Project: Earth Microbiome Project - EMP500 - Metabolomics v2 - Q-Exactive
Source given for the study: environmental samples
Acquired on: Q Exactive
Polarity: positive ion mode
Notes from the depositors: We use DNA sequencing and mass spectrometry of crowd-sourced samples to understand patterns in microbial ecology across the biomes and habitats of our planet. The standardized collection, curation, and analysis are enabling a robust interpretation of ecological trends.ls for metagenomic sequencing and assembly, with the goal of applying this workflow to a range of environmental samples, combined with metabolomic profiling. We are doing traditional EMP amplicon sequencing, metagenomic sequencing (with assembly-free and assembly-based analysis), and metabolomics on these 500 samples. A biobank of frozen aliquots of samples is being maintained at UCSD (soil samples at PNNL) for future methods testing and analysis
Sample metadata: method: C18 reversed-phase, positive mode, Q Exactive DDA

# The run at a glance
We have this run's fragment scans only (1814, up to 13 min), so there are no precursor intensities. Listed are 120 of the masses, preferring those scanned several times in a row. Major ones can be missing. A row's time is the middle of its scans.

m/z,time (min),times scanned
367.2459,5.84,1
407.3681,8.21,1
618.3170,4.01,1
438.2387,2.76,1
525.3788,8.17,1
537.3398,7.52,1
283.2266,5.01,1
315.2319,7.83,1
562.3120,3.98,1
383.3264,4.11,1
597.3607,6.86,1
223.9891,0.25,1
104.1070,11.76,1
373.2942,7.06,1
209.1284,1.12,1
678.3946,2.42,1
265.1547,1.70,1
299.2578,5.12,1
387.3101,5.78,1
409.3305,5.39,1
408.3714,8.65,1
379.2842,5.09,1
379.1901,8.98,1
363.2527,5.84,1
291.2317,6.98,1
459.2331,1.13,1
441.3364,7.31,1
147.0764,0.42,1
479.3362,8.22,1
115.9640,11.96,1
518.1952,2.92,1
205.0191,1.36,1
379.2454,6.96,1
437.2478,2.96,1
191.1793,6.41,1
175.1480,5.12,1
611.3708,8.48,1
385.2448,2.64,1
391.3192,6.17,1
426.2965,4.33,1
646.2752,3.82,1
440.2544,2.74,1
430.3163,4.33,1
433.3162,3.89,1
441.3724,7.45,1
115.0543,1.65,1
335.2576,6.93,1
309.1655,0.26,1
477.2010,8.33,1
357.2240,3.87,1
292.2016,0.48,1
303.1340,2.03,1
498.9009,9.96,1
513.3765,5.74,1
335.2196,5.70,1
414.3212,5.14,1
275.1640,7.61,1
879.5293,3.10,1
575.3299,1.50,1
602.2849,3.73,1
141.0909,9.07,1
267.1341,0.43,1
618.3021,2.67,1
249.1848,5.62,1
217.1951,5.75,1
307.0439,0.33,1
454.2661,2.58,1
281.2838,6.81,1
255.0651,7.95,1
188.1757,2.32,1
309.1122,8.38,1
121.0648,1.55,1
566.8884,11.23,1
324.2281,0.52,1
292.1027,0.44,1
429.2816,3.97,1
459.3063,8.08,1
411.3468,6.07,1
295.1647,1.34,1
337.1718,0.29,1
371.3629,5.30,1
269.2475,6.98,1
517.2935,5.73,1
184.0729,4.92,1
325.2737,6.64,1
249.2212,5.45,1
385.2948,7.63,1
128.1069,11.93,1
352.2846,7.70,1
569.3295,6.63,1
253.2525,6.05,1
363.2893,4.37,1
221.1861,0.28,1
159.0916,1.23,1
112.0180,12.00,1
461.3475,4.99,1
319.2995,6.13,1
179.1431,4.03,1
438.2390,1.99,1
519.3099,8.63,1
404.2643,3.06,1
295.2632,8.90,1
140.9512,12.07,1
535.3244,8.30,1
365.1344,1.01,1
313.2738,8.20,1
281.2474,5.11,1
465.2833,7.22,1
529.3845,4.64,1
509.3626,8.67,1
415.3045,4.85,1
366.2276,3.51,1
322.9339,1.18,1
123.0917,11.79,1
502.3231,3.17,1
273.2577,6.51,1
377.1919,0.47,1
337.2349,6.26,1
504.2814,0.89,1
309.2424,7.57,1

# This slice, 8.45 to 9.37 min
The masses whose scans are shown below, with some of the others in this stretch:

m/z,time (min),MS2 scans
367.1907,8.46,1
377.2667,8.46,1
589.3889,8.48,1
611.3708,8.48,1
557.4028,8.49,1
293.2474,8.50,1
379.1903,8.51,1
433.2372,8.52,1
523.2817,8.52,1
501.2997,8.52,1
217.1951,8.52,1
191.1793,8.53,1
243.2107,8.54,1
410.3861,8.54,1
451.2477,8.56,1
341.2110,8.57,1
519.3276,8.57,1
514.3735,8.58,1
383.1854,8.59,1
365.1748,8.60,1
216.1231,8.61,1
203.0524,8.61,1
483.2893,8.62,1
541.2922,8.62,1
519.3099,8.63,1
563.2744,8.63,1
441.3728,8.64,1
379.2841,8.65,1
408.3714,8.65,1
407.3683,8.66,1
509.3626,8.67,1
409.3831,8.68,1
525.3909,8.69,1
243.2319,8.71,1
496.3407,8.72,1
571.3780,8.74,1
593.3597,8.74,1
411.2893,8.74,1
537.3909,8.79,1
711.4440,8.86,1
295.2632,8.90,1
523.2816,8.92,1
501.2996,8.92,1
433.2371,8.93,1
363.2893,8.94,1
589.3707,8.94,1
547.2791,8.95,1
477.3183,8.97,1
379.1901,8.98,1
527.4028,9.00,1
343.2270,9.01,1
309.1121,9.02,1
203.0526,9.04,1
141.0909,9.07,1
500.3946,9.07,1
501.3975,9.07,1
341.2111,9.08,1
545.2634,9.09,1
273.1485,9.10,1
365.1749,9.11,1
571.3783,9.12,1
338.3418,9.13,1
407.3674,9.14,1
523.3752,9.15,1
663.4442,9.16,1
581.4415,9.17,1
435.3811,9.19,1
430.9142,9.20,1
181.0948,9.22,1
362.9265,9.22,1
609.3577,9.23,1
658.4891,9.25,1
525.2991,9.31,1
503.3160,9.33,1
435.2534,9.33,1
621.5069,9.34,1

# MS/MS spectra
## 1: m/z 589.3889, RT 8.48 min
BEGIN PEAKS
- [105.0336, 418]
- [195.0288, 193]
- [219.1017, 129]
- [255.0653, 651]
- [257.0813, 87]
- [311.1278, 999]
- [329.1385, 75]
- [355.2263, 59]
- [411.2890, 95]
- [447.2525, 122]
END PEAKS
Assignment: Likely formula C38H52O5 ([M+H]+, ion C38H53O5+).
Peaks: 447.2525 = C29H35O4+; 411.2890 = C27H39O3+; 355.2263 = C23H31O3+; 329.1385 = C19H21O5+; 311.1278 = C19H19O4+; 257.0813 = C15H13O4+; 255.0653 = C15H11O4+; 219.1017 = C13H15O3+; 195.0288 = C9H7O5+; 105.0336 = C7H5O+

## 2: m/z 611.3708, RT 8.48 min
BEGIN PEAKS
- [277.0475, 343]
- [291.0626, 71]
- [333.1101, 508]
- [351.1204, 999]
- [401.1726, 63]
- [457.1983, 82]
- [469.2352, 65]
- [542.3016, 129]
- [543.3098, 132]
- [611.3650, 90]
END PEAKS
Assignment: Comes out with scan 1, and the two masses fit one molecule, C38H52O5, as [M+H]+ there and [M+Na]+ here. That would make the ion C38H52NaO5+.
Peaks: 611.3650 = C38H52NaO5+ precursor; 542.3016 = C33H43NaO5+•; 469.2352 = C29H34NaO4+; 457.1983 = C27H30NaO5+; 401.1726 = C24H26NaO4+; 351.1204 = C19H20NaO5+; 333.1101 = C19H18NaO4+; 291.0626 = C16H12NaO4+; 277.0475 = C15H10NaO4+

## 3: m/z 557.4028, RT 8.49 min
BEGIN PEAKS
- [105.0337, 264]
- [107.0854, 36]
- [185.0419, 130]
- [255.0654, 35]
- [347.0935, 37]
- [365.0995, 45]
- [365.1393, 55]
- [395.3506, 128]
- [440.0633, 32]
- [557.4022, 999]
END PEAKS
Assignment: Formula candidates: C29H58NaO8+ 0.09. Precursor loses C6H10O5 to 395.3506. By mass alone: 107.0854 C8H11+.

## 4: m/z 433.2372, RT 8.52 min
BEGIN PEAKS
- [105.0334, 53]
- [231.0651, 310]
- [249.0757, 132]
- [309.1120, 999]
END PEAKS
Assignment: Composition C28H33O4+; not identified further. Likely class: Benzene and substituted derivatives.
Peaks: 309.1120 = C19H17O4+; 231.0651 = C13H11O4+; 105.0334 = C7H5O+

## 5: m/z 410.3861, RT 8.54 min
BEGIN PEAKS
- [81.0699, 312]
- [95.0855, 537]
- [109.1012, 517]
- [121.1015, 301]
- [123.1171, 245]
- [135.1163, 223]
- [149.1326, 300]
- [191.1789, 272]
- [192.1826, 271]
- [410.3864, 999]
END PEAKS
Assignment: Likely formula C30H50O ([M+H-H2O]+, ion C30H49+). The selected precursor is its M+1 isotope peak.

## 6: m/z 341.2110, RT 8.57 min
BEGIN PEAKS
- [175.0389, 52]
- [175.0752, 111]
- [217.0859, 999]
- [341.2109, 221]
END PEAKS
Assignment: Composition C22H29O3+; not identified further.
Peaks: 341.2109 = C22H29O3+ precursor; 217.0859 = C13H13O3+; 175.0752 = C11H11O2+; 175.0389 = C10H7O3+

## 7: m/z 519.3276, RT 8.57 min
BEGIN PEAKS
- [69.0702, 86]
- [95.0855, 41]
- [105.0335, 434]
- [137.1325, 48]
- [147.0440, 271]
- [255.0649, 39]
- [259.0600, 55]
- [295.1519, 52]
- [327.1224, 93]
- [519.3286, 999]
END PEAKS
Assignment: Best ion formula, uncertain: C28H48NaO7+. This ion alone may not settle the call.
Peaks: 519.3286 = C28H48NaO7+ precursor; 295.1519 = C14H24NaO5+; 147.0440 = C9H7O2+; 137.1325 = C10H17+; 105.0335 = C7H5O+; 95.0855 = C7H11+; 69.0702 = C5H9+

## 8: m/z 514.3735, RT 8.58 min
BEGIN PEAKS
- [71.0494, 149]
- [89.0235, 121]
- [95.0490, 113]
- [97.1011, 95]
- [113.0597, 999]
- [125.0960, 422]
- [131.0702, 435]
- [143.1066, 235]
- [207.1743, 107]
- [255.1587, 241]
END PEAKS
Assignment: Best ion formula, uncertain: C28H52NO7+.
Peaks: 255.1587 = C14H23O4+; 207.1743 = C14H23O+; 143.1066 = C8H15O2+; 131.0702 = C6H11O3+; 125.0960 = C8H13O+; 113.0597 = C6H9O2+; 97.1011 = C7H13+; 95.0490 = C6H7O+; 89.0235 = C3H5O3+; 71.0494 = C4H7O+

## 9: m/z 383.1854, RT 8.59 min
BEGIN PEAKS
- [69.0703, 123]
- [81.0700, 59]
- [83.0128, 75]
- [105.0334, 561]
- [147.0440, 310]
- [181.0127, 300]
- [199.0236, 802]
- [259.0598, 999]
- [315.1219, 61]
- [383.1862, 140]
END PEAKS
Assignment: Likely formula C23H26O5 ([M+H]+, ion C23H27O5+).
Peaks: 383.1862 = C23H27O5+ precursor; 315.1219 = C18H19O5+; 259.0598 = C14H11O5+; 181.0127 = C8H5O5+; 147.0440 = C9H7O2+; 105.0334 = C7H5O+; 83.0128 = C4H3O2+; 81.0700 = C6H9+; 69.0703 = C5H9+

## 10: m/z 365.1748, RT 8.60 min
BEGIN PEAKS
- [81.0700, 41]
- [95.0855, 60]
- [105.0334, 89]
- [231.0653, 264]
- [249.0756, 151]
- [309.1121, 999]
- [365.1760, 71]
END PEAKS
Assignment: Composition C23H25O4+; not identified further. Likely class: Benzene and substituted derivatives.
Peaks: 365.1760 = C23H25O4+ precursor; 309.1121 = C19H17O4+; 231.0653 = C13H11O4+; 105.0334 = C7H5O+; 95.0855 = C7H11+; 81.0700 = C6H9+

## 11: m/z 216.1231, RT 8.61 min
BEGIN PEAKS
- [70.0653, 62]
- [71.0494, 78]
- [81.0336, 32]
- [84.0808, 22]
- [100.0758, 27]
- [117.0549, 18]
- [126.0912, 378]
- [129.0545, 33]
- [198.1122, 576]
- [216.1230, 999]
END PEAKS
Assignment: Composition C10H18NO4+; not identified further.
Peaks: 216.1230 = C10H18NO4+ precursor; 198.1122 = C10H16NO3+; 129.0545 = C6H9O3+; 126.0912 = C7H12NO+; 100.0758 = C5H10NO+; 81.0336 = C5H5O+; 71.0494 = C4H7O+; 70.0653 = C4H8N+

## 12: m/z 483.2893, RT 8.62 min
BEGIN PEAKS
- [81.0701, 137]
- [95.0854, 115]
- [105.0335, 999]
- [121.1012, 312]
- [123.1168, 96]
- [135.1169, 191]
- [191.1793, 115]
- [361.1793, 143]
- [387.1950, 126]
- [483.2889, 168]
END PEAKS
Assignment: Best ion formula, uncertain: C33H39O3+. This ion alone may not settle the call.
Peaks: 483.2889 = C33H39O3+ precursor; 387.1950 = C26H27O3+; 361.1793 = C24H25O3+; 191.1793 = C14H23+; 123.1168 = C9H15+; 105.0335 = C7H5O+; 95.0854 = C7H11+; 81.0701 = C6H9+

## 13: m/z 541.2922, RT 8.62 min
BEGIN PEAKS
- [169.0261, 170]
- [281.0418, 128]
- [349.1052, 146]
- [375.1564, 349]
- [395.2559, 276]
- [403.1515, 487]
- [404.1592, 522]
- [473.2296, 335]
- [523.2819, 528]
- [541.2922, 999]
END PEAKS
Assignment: Likely formula C33H42O5 ([M+Na]+, ion C33H42NaO5+).
Peaks: 541.2922 = C33H42NaO5+ precursor; 523.2819 = C33H40NaO4+; 473.2296 = C28H34NaO5+; 404.1592 = C23H25NaO5+•; 403.1515 = C23H24NaO5+; 395.2559 = C24H36NaO3+; 375.1564 = C22H24NaO4+; 349.1052 = C19H18NaO5+; 281.0418 = C14H10NaO5+; 169.0261 = C9H6NaO2+

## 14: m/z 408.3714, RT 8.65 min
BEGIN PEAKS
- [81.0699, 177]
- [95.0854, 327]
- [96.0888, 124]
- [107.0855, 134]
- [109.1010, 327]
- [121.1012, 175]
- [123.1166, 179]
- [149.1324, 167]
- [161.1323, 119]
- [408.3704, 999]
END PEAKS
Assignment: Composition C30H47+; not identified further. The selected precursor is its M+1 isotope peak.

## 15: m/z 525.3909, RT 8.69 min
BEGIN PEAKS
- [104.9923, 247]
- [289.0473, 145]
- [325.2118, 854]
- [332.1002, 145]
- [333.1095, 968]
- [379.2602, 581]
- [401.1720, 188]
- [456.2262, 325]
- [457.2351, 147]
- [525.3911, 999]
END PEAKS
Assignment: Composition C32H54NaO4+; not identified further. This scan alone may not settle the call.

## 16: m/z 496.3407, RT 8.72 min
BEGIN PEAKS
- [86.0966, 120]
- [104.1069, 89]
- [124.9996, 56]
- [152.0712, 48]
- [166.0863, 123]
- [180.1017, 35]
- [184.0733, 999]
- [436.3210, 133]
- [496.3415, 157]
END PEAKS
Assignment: Level 3: LPC 16:0 | C24H50NO7P | [M+H]+.
Peaks: 496.3415 = C24H51NO7P+ precursor; 184.0733 = C5H15NO4P+; 166.0863 = C9H12NO2+; 152.0712 = C8H10NO2+; 124.9996 = C2H6O4P+; 104.1069 = C5H14NO+; 86.0966 = C5H12N+

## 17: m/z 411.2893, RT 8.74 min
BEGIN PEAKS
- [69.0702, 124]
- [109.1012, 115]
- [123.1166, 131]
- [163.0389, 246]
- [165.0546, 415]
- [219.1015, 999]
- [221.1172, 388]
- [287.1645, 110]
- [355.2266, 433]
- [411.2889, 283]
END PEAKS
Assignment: Composition C27H39O3+; not identified further.
Peaks: 411.2889 = C27H39O3+ precursor; 355.2266 = C23H31O3+; 287.1645 = C18H23O3+; 221.1172 = C13H17O3+; 219.1015 = C13H15O3+; 165.0546 = C9H9O3+; 163.0389 = C9H7O3+; 123.1166 = C9H15+; 109.1012 = C8H13+; 69.0702 = C5H9+

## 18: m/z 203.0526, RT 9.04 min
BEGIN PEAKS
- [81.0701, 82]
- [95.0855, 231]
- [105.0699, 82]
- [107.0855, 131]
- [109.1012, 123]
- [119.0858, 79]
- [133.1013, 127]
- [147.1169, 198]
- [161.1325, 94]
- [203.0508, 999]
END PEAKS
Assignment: By mass alone: 105.0699 C8H9+.

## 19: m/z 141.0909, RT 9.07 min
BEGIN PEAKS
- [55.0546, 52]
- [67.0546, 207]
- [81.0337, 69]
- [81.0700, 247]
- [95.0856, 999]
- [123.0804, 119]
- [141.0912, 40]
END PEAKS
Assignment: Composition C8H13O2+; not identified further.
Peaks: 141.0912 = C8H13O2+ precursor; 123.0804 = C8H11O+; 95.0856 = C7H11+; 81.0700 = C6H9+; 81.0337 = C5H5O+; 67.0546 = C5H7+; 55.0546 = C4H7+

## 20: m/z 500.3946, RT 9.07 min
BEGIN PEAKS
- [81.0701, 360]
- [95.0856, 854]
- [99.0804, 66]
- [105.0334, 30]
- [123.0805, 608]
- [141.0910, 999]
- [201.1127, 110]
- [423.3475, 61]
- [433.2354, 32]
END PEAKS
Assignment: Best ion formula, uncertain: C28H54NO6+.
Peaks: 423.3475 = C26H47O4+; 201.1127 = C10H17O4+; 141.0910 = C8H13O2+; 123.0805 = C8H11O+; 99.0804 = C6H11O+; 95.0856 = C7H11+; 81.0701 = C6H9+

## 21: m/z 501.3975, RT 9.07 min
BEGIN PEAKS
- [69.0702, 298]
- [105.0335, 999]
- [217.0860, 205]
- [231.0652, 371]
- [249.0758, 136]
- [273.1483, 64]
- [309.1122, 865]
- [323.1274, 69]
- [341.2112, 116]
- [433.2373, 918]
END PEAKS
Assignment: Best ion formula, uncertain: C28H54NO6+. The selected precursor is its M+1 isotope peak.

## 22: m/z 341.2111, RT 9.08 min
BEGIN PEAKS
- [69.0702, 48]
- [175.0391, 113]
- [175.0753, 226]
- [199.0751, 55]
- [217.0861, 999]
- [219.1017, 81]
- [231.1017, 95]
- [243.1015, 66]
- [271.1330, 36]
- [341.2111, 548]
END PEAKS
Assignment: Composition C22H29O3+; not identified further.
Peaks: 341.2111 = C22H29O3+ precursor; 243.1015 = C15H15O3+; 231.1017 = C14H15O3+; 219.1017 = C13H15O3+; 217.0861 = C13H13O3+; 199.0751 = C13H11O2+; 175.0753 = C11H11O2+; 175.0391 = C10H7O3+; 69.0702 = C5H9+

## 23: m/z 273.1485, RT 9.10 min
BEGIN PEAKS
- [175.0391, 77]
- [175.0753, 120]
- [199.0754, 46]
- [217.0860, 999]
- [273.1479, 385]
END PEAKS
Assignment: Composition C17H21O3+; not identified further.
Peaks: 273.1479 = C17H21O3+ precursor; 217.0860 = C13H13O3+; 199.0754 = C13H11O2+; 175.0753 = C11H11O2+; 175.0391 = C10H7O3+

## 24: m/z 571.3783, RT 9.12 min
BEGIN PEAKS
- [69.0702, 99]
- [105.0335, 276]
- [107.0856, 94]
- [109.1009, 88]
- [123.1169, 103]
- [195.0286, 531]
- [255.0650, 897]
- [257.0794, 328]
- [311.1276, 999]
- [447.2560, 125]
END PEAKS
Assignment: Composition C38H51O4+; not identified further.
Peaks: 311.1276 = C19H19O4+; 255.0650 = C15H11O4+; 123.1169 = C9H15+; 109.1009 = C8H13+; 107.0856 = C8H11+; 105.0335 = C7H5O+; 69.0702 = C5H9+

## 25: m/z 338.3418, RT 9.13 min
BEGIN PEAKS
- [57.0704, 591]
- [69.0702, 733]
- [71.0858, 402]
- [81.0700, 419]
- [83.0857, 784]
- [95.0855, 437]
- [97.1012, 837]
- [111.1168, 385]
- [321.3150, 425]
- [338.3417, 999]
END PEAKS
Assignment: [M+H]+ of FA 22:1 amide, C22H43NO; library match, given at the level the spectrum supports.
Peaks: 338.3417 = C22H44NO+ precursor; 321.3150 = C22H41O+; 111.1168 = C8H15+; 97.1012 = C7H13+; 95.0855 = C7H11+; 83.0857 = C6H11+; 81.0700 = C6H9+; 71.0858 = C5H11+; 69.0702 = C5H9+; 57.0704 = C4H9+

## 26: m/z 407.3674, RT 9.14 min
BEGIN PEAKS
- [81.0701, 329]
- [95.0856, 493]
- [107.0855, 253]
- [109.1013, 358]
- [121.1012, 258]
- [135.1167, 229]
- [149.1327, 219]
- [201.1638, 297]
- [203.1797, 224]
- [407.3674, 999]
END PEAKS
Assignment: Composition C30H47+; not identified further.
Peaks: 407.3674 = C30H47+ precursor; 203.1797 = C15H23+; 201.1638 = C15H21+; 149.1327 = C11H17+; 109.1013 = C8H13+; 107.0855 = C8H11+; 95.0856 = C7H11+; 81.0701 = C6H9+

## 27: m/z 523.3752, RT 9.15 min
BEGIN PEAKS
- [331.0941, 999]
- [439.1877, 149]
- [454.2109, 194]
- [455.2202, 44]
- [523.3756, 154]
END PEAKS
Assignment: Best ion formula, uncertain: C32H52NaO4+. This scan alone may not settle the call. Much of the strong signal is not assigned to this ion.

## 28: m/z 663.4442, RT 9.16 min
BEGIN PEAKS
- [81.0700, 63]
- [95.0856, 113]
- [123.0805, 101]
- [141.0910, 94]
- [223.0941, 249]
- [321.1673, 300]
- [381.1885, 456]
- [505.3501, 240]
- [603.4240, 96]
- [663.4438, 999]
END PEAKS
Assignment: Likely formula C36H64O9 ([M+Na]+, ion C36H64NaO9+). Likely class: Fatty Acyls.
Peaks: 663.4438 = C36H64NaO9+ precursor; 603.4240 = C34H60NaO7+; 505.3501 = C28H50NaO6+; 381.1885 = C18H30NaO7+; 321.1673 = C16H26NaO5+; 223.0941 = C10H16NaO4+; 141.0910 = C8H13O2+; 123.0805 = C8H11O+; 95.0856 = C7H11+; 81.0700 = C6H9+

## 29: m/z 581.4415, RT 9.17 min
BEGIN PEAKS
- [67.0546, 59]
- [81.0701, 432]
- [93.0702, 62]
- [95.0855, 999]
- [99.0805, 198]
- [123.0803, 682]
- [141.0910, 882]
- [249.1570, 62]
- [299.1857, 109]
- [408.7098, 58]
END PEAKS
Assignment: Formula C34H60O7 ([M+H]+), rings plus double bonds: 5. No structure assigned.
Peaks: 299.1857 = C16H27O5+; 141.0910 = C8H13O2+; 123.0803 = C8H11O+; 99.0805 = C6H11O+; 95.0855 = C7H11+; 93.0702 = C7H9+; 81.0701 = C6H9+; 67.0546 = C5H7+

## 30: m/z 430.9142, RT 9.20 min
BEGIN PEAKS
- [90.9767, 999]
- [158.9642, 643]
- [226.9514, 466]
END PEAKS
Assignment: Likely salt cluster ion.

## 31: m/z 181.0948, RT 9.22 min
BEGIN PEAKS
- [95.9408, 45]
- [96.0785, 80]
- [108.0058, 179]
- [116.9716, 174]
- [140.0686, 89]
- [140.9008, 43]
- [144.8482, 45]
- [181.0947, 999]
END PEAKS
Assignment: Likely formula C7H14N2O2 ([M+Na]+, ion C7H14N2NaO2+).
Peaks: 181.0947 = C7H14N2NaO2+ precursor; 140.0686 = C5H11NNaO2+; 108.0058 = C3H3NNaO2+; 96.0785 = C4H11NNa+

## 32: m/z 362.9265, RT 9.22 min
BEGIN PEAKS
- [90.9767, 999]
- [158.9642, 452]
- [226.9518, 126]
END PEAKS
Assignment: Likely salt cluster ion.

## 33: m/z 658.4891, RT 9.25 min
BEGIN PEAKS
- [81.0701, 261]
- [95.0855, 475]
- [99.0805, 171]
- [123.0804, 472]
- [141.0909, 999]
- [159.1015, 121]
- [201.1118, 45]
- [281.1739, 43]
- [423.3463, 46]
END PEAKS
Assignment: Best ion formula, uncertain: C36H68NO9+.
Peaks: 423.3463 = C26H47O4+; 281.1739 = C16H25O4+; 201.1118 = C10H17O4+; 159.1015 = C8H15O3+; 141.0909 = C8H13O2+; 123.0804 = C8H11O+; 99.0805 = C6H11O+; 95.0855 = C7H11+; 81.0701 = C6H9+

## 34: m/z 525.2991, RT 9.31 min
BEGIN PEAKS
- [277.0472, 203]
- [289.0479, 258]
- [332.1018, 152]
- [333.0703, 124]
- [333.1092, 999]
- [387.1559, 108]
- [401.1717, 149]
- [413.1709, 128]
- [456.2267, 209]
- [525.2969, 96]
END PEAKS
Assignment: Likely formula C33H42O4 ([M+Na]+, ion C33H42NaO4+).
Peaks: 525.2969 = C33H42NaO4+ precursor; 456.2267 = C28H33NaO4+•; 401.1717 = C24H26NaO4+; 387.1559 = C23H24NaO4+; 333.1092 = C19H18NaO4+; 332.1018 = C19H17NaO4+•; 289.0479 = C16H10NaO4+; 277.0472 = C15H10NaO4+

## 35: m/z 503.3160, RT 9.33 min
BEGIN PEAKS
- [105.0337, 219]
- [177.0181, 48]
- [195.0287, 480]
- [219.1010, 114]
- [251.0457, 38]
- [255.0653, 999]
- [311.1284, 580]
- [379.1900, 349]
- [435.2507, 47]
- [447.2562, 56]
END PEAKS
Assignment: Best ion formula, uncertain: C33H43O4+.
Peaks: 379.1900 = C24H27O4+; 311.1284 = C19H19O4+; 255.0653 = C15H11O4+; 219.1010 = C13H15O3+; 177.0181 = C9H5O4+; 105.0337 = C7H5O+

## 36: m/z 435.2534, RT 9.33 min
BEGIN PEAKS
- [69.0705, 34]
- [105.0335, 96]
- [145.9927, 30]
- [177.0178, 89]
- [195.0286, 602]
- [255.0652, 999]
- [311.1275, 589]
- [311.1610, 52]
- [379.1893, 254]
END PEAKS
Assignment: Likely formula C28H34O4 ([M+H]+, ion C28H35O4+). Likely class: Benzene and substituted derivatives.
Peaks: 379.1893 = C24H27O4+; 311.1275 = C19H19O4+; 255.0652 = C15H11O4+; 177.0178 = C9H5O4+; 105.0335 = C7H5O+

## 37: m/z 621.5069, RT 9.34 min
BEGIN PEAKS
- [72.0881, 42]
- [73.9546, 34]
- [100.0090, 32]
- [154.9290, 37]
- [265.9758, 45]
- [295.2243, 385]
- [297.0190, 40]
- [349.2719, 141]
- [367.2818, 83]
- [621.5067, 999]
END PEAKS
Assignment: Formula candidates: C36H70NaO6+ 0.17.

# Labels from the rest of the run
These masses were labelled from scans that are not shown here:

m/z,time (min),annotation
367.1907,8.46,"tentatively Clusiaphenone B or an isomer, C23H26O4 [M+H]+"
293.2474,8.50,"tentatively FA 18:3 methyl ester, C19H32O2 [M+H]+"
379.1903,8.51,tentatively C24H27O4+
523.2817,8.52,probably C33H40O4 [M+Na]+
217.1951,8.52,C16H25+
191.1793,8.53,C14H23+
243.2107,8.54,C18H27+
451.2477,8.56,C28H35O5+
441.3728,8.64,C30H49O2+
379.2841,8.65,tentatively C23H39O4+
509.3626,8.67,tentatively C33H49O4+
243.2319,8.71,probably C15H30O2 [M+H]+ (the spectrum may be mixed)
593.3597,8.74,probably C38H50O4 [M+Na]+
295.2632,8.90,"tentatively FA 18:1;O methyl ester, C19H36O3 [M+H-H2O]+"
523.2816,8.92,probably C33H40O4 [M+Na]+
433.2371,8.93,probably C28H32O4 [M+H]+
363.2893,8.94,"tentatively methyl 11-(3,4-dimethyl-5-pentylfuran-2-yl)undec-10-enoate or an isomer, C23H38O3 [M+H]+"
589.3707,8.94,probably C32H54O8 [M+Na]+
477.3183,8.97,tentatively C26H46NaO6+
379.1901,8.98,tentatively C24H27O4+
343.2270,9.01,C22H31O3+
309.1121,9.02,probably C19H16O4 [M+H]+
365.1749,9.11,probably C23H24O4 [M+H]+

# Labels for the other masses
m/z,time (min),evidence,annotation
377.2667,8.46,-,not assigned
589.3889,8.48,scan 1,probably C38H52O5 [M+H]+
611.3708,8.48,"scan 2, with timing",probably [M+Na]+ of the molecule that gives 589.3889 (C38H52O5)
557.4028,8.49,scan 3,not assigned
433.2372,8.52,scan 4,C28H33O4+
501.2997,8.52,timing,probably [M+H]+ of the molecule that gives 523.2817 (C33H40O4)
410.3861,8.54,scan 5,perhaps an isotope peak of C30H49+
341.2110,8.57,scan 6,C22H29O3+
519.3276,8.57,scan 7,tentatively C28H48NaO7+
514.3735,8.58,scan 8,tentatively C28H52NO7+
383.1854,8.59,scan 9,probably C23H26O5 [M+H]+
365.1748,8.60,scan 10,C23H25O4+
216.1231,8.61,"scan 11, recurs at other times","C10H18NO4+ (perhaps background, or a peak's tail)"
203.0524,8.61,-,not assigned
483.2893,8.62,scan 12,tentatively C33H39O3+
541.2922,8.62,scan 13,probably C33H42O5 [M+Na]+
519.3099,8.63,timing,probably [M+H]+ of the molecule that gives 541.2922 (C33H42O5)
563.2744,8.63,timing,probably [M+2Na-H]+ of the molecule that gives 541.2922 (C33H42O5)
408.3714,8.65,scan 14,perhaps an isotope peak of C30H47+
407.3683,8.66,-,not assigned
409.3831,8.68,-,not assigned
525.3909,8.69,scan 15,probably C32H54NaO4+
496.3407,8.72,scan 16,"LPC 16:0, C24H50NO7P [M+H]+"
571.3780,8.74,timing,probably [M+H]+ of the molecule that gives 593.3597 (C38H50O4)
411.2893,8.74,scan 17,C27H39O3+
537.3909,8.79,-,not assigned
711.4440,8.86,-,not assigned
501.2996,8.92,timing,probably [M+H]+ of the molecule that gives 523.2816 (C33H40O4)
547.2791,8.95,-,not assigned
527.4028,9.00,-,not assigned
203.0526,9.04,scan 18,not assigned
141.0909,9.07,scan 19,C8H13O2+
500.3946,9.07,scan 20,tentatively C28H54NO6+
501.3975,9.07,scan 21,perhaps an isotope peak of C28H54NO6+
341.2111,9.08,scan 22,C22H29O3+
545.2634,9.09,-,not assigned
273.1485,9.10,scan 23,C17H21O3+
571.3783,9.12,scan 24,C38H51O4+
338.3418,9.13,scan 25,"putatively FA 22:1 amide, C22H43NO [M+H]+, usually a lab contaminant"
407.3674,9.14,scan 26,C30H47+
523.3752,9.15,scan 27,tentatively C32H52NaO4+ (the spectrum may be mixed)
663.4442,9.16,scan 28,probably C36H64O9 [M+Na]+
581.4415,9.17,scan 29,probably C34H60O7 [M+H]+
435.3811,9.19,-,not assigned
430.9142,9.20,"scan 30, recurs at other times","probably a salt cluster ion (perhaps background, or a peak's tail)"
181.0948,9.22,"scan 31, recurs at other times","probably C7H14N2O2 [M+Na]+ (perhaps background, or a peak's tail)"
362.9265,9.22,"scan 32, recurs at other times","probably a salt cluster ion (perhaps background, or a peak's tail)"
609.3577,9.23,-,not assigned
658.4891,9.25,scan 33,tentatively C36H68NO9+
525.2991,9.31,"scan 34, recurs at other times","probably C33H42O4 [M+Na]+ (perhaps background, or a peak's tail)"
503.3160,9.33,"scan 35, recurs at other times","tentatively C33H43O4+ (perhaps background, or a peak's tail)"
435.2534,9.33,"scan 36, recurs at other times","probably C28H34O4 [M+H]+ (perhaps background, or a peak's tail)"
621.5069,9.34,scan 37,not assigned

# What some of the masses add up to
- At 8.48 min, 2 masses probably come from one molecule, C38H52O5: 589.3889 [M+H]+ and 611.3708 [M+Na]+.
- At 8.52 min, 2 masses probably come from one molecule, C33H40O4: 523.2817 [M+Na]+ and 501.2997 [M+H]+.
- At 8.62 min, 3 masses probably come from one molecule, C33H42O5: 541.2922 [M+Na]+, 519.3099 [M+H]+ and 563.2744 [M+2Na-H]+.
- At 8.74 min, 2 masses probably come from one molecule, C38H50O4: 593.3597 [M+Na]+ and 571.3780 [M+H]+.
- At 8.92 min, 2 masses probably come from one molecule, C33H40O4: 523.2816 [M+Na]+ and 501.2996 [M+H]+.